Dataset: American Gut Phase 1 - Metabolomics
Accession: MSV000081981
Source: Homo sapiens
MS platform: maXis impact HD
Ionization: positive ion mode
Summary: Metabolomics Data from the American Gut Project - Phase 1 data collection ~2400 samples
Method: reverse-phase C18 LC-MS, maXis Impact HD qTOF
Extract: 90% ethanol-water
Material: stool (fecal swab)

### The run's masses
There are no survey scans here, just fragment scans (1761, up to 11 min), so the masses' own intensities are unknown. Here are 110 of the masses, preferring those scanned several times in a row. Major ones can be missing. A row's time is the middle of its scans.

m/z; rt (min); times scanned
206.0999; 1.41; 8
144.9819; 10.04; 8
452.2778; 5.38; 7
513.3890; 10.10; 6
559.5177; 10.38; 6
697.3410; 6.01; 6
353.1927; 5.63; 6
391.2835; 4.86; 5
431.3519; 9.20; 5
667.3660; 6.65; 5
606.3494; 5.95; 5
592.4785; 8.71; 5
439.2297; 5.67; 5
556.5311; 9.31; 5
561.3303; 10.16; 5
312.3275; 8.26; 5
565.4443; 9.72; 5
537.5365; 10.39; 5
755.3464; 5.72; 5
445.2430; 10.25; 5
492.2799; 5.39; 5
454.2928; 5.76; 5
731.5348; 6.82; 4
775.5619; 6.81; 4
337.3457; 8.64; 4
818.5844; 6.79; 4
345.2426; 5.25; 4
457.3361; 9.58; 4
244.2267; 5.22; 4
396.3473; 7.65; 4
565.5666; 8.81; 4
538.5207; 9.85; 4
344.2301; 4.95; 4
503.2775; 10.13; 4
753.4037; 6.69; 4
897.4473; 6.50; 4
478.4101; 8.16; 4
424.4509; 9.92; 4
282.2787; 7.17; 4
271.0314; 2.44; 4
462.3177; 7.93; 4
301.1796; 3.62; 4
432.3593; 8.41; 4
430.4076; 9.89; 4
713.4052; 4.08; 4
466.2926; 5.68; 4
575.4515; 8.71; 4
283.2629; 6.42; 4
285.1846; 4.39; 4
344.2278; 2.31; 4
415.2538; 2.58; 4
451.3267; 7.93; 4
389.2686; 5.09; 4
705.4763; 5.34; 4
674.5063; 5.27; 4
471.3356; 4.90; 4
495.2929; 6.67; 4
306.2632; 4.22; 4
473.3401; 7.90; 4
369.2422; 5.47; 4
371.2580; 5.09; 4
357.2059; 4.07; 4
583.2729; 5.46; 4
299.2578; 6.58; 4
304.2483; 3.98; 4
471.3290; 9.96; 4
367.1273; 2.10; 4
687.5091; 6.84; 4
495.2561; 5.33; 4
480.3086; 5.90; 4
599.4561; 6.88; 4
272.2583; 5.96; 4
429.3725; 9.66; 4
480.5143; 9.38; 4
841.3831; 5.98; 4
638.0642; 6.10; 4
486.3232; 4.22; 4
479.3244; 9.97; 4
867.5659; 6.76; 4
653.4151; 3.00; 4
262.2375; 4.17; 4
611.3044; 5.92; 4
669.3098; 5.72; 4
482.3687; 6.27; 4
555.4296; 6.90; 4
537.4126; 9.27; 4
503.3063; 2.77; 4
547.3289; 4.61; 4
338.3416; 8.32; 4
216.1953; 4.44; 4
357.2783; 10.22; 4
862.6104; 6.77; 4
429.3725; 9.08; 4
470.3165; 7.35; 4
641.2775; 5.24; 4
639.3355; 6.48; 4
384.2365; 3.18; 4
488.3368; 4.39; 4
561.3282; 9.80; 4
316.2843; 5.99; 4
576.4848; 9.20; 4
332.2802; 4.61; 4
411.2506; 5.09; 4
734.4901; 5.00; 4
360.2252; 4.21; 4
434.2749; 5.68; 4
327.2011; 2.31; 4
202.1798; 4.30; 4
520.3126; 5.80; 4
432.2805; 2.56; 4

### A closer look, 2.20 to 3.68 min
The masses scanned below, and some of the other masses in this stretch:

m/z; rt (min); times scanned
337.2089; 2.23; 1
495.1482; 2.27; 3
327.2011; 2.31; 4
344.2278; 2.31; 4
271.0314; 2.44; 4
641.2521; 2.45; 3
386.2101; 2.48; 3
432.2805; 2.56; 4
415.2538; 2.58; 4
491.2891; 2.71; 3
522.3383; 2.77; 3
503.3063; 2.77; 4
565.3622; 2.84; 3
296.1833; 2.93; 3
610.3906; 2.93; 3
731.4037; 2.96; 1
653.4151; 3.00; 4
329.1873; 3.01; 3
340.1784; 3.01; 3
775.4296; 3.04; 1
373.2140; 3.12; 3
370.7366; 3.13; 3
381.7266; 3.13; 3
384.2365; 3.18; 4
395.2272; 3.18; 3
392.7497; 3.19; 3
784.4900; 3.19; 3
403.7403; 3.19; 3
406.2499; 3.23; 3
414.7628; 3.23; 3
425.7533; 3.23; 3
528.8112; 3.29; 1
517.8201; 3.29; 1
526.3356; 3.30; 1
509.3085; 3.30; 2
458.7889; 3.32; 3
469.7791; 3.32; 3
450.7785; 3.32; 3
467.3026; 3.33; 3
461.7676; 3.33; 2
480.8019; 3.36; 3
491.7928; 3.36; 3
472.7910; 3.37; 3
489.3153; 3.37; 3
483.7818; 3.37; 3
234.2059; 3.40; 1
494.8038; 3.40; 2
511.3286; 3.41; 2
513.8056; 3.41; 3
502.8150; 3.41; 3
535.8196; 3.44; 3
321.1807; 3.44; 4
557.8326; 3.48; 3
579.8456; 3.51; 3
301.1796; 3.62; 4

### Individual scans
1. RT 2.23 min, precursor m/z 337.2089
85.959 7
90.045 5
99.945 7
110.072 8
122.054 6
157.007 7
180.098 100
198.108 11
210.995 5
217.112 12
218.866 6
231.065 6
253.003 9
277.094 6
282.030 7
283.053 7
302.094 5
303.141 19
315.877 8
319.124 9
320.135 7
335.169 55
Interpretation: Ion formula probably C16H30N2NaO4+. A better scan would help confirm this. Some main peaks are unassigned, so the spectrum may be mixed.

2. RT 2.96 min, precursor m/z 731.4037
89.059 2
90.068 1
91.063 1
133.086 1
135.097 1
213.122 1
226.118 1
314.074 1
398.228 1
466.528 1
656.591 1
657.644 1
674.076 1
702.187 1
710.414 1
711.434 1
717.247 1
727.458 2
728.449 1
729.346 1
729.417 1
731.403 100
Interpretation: Ion formula probably C31H64NaO17+. Another ion of the same compound would help confirm this.

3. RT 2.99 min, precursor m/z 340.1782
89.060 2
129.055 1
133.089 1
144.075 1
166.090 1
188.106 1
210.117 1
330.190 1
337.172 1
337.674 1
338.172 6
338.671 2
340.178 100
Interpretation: Fragments with one fitting formula: 144.075 C5H10N3O2+, 89.060 C4H9O2+. Possible markers: 89.060 (polyethylene glycol unit).

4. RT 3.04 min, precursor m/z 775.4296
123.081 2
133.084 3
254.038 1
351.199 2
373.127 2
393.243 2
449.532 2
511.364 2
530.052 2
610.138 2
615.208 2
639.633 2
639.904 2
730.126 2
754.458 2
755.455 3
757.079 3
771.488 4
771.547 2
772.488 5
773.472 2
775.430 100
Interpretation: Fragments with one fitting formula: 123.081 C8H11O+.

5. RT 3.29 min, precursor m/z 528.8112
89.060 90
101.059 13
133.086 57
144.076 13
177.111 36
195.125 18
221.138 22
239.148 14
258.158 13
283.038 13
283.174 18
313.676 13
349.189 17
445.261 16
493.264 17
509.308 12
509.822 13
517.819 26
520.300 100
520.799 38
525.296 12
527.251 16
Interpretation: Fragments with one fitting formula: 144.076 C5H10N3O2+, 133.086 C6H13O3+, 89.060 C4H9O2+. Possible markers: 133.086 (polyethylene glycol unit), 89.060 (polyethylene glycol unit).

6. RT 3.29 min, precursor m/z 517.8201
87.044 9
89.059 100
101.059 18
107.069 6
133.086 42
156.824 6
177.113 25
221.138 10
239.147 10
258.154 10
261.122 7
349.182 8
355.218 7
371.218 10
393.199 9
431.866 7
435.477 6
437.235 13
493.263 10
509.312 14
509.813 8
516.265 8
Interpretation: Fragments with one fitting formula: 89.059 C4H9O2+, 87.044 C4H7O2+. Possible markers: 89.059 (polyethylene glycol unit).

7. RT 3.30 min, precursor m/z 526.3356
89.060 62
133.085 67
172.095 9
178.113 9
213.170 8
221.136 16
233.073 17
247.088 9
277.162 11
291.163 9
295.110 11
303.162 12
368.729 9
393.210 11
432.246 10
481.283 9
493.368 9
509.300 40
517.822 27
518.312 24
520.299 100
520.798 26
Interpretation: Ion formula probably C26H49NNaO8+. Another ion of the same compound would help confirm this.

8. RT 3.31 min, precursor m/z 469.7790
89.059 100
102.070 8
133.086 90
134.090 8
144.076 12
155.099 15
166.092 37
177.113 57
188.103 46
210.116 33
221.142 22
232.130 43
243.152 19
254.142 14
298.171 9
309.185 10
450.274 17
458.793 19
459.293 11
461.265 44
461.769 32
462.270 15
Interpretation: Fragments with one fitting formula: 144.076 C5H10N3O2+, 89.059 C4H9O2+. Possible markers: 89.059 (polyethylene glycol unit).

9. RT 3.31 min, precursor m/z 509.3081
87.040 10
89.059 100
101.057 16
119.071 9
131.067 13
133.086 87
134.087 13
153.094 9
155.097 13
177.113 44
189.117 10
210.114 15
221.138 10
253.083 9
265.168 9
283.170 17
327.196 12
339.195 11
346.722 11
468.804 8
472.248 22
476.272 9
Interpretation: Ion formula probably C26H46NaO8+. (p = 0.82).
Assigned peaks: m/z 221.138 C10H21O5+ | m/z 177.113 C8H17O4+ | m/z 133.086 C6H13O3+ | m/z 89.059 C4H9O2+

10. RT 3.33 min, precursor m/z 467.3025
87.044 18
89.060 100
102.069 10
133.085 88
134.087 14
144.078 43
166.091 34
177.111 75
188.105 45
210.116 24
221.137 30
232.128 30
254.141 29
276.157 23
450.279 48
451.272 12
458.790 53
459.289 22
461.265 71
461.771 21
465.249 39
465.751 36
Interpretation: Ion formula probably C26H43O7+. A better scan would help confirm this.

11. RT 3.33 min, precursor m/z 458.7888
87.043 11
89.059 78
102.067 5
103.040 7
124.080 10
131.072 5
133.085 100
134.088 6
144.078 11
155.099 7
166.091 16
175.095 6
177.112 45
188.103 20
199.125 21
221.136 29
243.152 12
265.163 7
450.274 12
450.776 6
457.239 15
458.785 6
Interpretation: Fragments with one fitting formula: 103.040 C4H7O3+, 89.059 C4H9O2+, 87.043 C4H7O2+. Possible markers: 89.059 (polyethylene glycol unit).

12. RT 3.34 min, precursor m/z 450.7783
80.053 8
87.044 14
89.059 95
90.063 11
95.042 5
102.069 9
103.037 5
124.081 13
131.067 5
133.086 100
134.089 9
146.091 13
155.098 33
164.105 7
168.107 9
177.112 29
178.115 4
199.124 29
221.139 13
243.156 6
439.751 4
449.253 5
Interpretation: Fragments with one fitting formula: 89.059 C4H9O2+, 87.044 C4H7O2+. Possible markers: 89.059 (polyethylene glycol unit).

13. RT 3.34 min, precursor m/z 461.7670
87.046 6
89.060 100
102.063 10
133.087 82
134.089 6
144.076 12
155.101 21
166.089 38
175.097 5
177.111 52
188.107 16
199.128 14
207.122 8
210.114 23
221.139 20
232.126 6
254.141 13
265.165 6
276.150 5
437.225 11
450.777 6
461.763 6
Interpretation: Fragments with one fitting formula: 144.076 C5H10N3O2+, 89.060 C4H9O2+. Possible markers: 89.060 (polyethylene glycol unit).

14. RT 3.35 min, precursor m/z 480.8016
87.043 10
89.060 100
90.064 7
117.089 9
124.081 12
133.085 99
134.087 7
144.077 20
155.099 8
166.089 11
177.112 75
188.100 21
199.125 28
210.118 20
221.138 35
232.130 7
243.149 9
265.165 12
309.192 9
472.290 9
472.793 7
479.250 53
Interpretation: Fragments with one fitting formula: 89.060 C4H9O2+, 87.043 C4H7O2+. Possible markers: 89.060 (polyethylene glycol unit).

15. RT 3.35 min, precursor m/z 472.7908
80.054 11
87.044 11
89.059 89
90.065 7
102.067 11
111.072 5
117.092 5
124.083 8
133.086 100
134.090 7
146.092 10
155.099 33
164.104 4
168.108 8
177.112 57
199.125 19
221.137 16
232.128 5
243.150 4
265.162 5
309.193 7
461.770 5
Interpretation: Fragments with one fitting formula: 117.092 C6H13O2+, 89.059 C4H9O2+, 87.044 C4H7O2+. Possible markers: 89.059 (polyethylene glycol unit).

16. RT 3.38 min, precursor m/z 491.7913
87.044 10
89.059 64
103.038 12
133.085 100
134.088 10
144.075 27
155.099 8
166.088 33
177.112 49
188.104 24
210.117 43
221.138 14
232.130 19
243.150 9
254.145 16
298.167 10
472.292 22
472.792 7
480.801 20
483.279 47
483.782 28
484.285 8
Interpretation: Fragments with one fitting formula: 103.038 C4H7O3+, 89.059 C4H9O2+, 87.044 C4H7O2+. Possible markers: 89.059 (polyethylene glycol unit).

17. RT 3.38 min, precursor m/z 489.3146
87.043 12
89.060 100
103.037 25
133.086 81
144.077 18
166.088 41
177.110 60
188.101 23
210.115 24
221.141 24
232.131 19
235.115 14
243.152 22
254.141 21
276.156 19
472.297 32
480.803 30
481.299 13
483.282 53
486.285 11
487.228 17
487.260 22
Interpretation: Fragments with one fitting formula: 133.086 C6H13O3+, 89.060 C4H9O2+, 87.043 C4H7O2+. Possible markers: 133.086 (polyethylene glycol unit), 89.060 (polyethylene glycol unit).

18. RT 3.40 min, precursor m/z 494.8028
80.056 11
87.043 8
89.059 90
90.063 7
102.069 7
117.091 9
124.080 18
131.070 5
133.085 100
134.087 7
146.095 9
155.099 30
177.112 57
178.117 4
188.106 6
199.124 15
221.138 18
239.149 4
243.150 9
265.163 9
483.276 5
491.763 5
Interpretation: Fragments with one fitting formula: 89.059 C4H9O2+, 87.043 C4H7O2+. Possible markers: 89.059 (polyethylene glycol unit).

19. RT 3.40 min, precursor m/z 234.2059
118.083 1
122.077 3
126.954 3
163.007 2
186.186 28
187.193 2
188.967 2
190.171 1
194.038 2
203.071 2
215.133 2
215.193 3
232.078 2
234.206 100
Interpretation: Likely formula C12H27NO3 ([M+H]+, ion C12H28NO3+). A better scan would help confirm this. (p = 0.76).
Assigned peaks: m/z 234.206 C12H28NO3+ precursor | m/z 186.186 C11H24NO+ (loss of CH4O2)
Structure candidates for C12H27NO3 [M+H]+, most likely first: N,N-bis(2-hydroxyethyl)octan-1-amine oxide, CCCCCCCC[N+]([O-])(CCO)CCO, p=0.41 | none of these, p=0.59

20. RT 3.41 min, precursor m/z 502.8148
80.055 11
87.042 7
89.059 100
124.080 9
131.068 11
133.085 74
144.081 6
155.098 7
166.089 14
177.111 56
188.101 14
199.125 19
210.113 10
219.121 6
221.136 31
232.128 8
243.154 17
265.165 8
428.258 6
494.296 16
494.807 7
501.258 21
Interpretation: Fragments with one fitting formula: 144.081 C10H10N+, 89.059 C4H9O2+. Possible markers: 89.059 (polyethylene glycol unit).

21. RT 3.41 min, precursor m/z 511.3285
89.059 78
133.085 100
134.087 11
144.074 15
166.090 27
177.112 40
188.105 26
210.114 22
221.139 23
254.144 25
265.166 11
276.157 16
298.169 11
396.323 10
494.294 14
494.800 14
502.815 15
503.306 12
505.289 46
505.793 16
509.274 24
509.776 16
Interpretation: Ion formula probably C28H47O8+. A better scan would help confirm this. (p = 0.64)

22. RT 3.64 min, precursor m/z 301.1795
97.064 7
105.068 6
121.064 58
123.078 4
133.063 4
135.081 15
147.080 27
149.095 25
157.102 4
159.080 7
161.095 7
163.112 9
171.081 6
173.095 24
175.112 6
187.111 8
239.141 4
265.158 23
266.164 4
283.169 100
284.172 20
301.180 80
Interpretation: Likely formula C19H24O3 ([M+H]+, ion C19H25O3+). (p = 1.00).
Assigned peaks: m/z 301.180 C19H25O3+ precursor | m/z 283.169 C19H23O2+ (loss of H2O) | m/z 265.158 C19H21O+ (loss of 2 H2O) | m/z 187.111 C13H15O+ (loss of C6H10O2) | m/z 175.112 C12H15O+ (loss of C7H10O2) | m/z 173.095 C12H13O+ (loss of C7H12O2) | m/z 163.112 C11H15O+ (loss of C8H10O2) | m/z 161.095 C11H13O+ (loss of C8H12O2) | m/z 159.080 C11H11O+ (loss of C8H14O2) | m/z 149.095 C10H13O+ (loss of C9H12O2) | m/z 147.080 C10H11O+ (loss of C9H14O2) | m/z 135.081 C9H11O+ (loss of C10H14O2) | m/z 121.064 C8H9O+ (loss of C11H16O2) | m/z 97.064 C6H9O+
Structure candidates for C19H24O3 [M+H]+, most likely first: CC12C=CC(=O)C=C1CCC1C2C(O)CC2(C)C(=O)CCC12, p=0.15 | CC12C=CC(=O)CC1=CC(O)C1C2CCC2(C)C(=O)CCC12, p=0.04 | CC12C=CC(=O)C=C1CCC1C2CC(O)C2(C)C(=O)CCC12, p=0.03 | 14-Hydroxyandrosta-1,4-diene-3,17-dione, CC12C=CC(=O)C=C1CCC1C2CCC2(C)C(=O)CCC12O, p=0.03 | none of these, p=0.75

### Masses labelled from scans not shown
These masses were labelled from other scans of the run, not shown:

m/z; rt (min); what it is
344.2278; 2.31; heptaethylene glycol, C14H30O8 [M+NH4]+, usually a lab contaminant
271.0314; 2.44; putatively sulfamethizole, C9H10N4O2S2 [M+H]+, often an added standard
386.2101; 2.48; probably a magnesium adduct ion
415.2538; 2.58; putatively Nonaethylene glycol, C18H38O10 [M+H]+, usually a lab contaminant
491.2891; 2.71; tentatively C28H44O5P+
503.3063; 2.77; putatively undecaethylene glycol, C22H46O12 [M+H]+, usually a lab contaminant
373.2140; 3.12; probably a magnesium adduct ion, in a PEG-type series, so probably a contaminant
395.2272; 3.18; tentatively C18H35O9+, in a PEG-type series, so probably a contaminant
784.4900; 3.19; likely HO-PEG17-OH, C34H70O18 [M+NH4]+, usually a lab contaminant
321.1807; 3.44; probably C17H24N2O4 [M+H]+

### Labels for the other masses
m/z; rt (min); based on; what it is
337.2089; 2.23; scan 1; tentatively C16H30N2NaO4+ (the spectrum may be mixed)
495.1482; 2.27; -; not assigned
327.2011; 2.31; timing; probably [M+H]+ of the molecule that gives 344.2278 (heptaethylene glycol), usually a lab contaminant
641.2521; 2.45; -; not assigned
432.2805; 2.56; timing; probably [M+NH4]+ of the molecule that gives 415.2538 (putatively Nonaethylene glycol), usually a lab contaminant
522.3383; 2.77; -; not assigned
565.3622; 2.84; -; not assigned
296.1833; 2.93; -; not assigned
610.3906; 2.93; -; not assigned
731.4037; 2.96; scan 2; tentatively C31H64NaO17+
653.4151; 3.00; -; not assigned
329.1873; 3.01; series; probably a PEG-type polymer or detergent, in a series 44.026 Da apart in neutral mass
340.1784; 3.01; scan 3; not assigned
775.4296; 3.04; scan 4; not assigned
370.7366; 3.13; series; probably a PEG-type polymer or detergent, in a series 44.026 Da apart in neutral mass
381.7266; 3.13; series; probably a PEG-type polymer or detergent, in a series 44.026 Da apart in neutral mass
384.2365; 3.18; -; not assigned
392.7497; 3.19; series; probably a PEG-type polymer or detergent, in a series 44.026 Da apart in neutral mass
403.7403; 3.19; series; probably a PEG-type polymer or detergent, in a series 44.026 Da apart in neutral mass
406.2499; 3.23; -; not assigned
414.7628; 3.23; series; probably a PEG-type polymer or detergent, in a series 44.026 Da apart in neutral mass
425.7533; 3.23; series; probably a PEG-type polymer or detergent, in a series 44.026 Da apart in neutral mass
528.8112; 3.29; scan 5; not assigned
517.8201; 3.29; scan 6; not assigned
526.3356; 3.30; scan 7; tentatively C26H49NNaO8+
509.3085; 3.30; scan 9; tentatively C26H46NaO8+
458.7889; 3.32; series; probably a PEG-type polymer or detergent, in a series 44.026 Da apart in neutral mass
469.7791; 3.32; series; probably a PEG-type polymer or detergent, in a series 44.026 Da apart in neutral mass
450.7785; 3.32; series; probably a PEG-type polymer or detergent, in a series 44.026 Da apart in neutral mass
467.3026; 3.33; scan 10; tentatively C26H43O7+, in a PEG-type series, so probably a contaminant
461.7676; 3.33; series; probably a PEG-type polymer or detergent, in a series 44.026 Da apart in neutral mass
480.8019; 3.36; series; probably a PEG-type polymer or detergent, in a series 44.026 Da apart in neutral mass
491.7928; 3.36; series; probably a PEG-type polymer or detergent, in a series 44.026 Da apart in neutral mass
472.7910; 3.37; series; probably a PEG-type polymer or detergent, in a series 44.026 Da apart in neutral mass
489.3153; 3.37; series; probably a PEG-type polymer or detergent, in a series 44.026 Da apart in neutral mass
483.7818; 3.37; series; probably a PEG-type polymer or detergent, in a series 44.026 Da apart in neutral mass
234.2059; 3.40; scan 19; probably C12H27NO3 [M+H]+
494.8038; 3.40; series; probably a PEG-type polymer or detergent, in a series 44.026 Da apart in neutral mass
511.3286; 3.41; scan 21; tentatively C28H47O8+, in a PEG-type series, so probably a contaminant
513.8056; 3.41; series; probably a PEG-type polymer or detergent, in a series 44.026 Da apart in neutral mass
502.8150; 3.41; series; probably a PEG-type polymer or detergent, in a series 44.026 Da apart in neutral mass
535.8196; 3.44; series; probably a PEG-type polymer or detergent, in a series 44.026 Da apart in neutral mass
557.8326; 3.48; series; probably a PEG-type polymer or detergent, in a series 44.026 Da apart in neutral mass
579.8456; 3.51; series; probably a PEG-type polymer or detergent, in a series 44.026 Da apart in neutral mass
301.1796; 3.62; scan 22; probably C19H24O3 [M+H]+

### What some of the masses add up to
- At 2.31 min, 2 masses probably come from one molecule, heptaethylene glycol (C14H30O8), usually a lab contaminant: 344.2278 [M+NH4]+ and 327.2011 [M+H]+.
- At 2.58 min, 2 masses probably come from one molecule, putatively Nonaethylene glycol (C18H38O10), usually a lab contaminant: 415.2538 [M+H]+ and 432.2805 [M+NH4]+.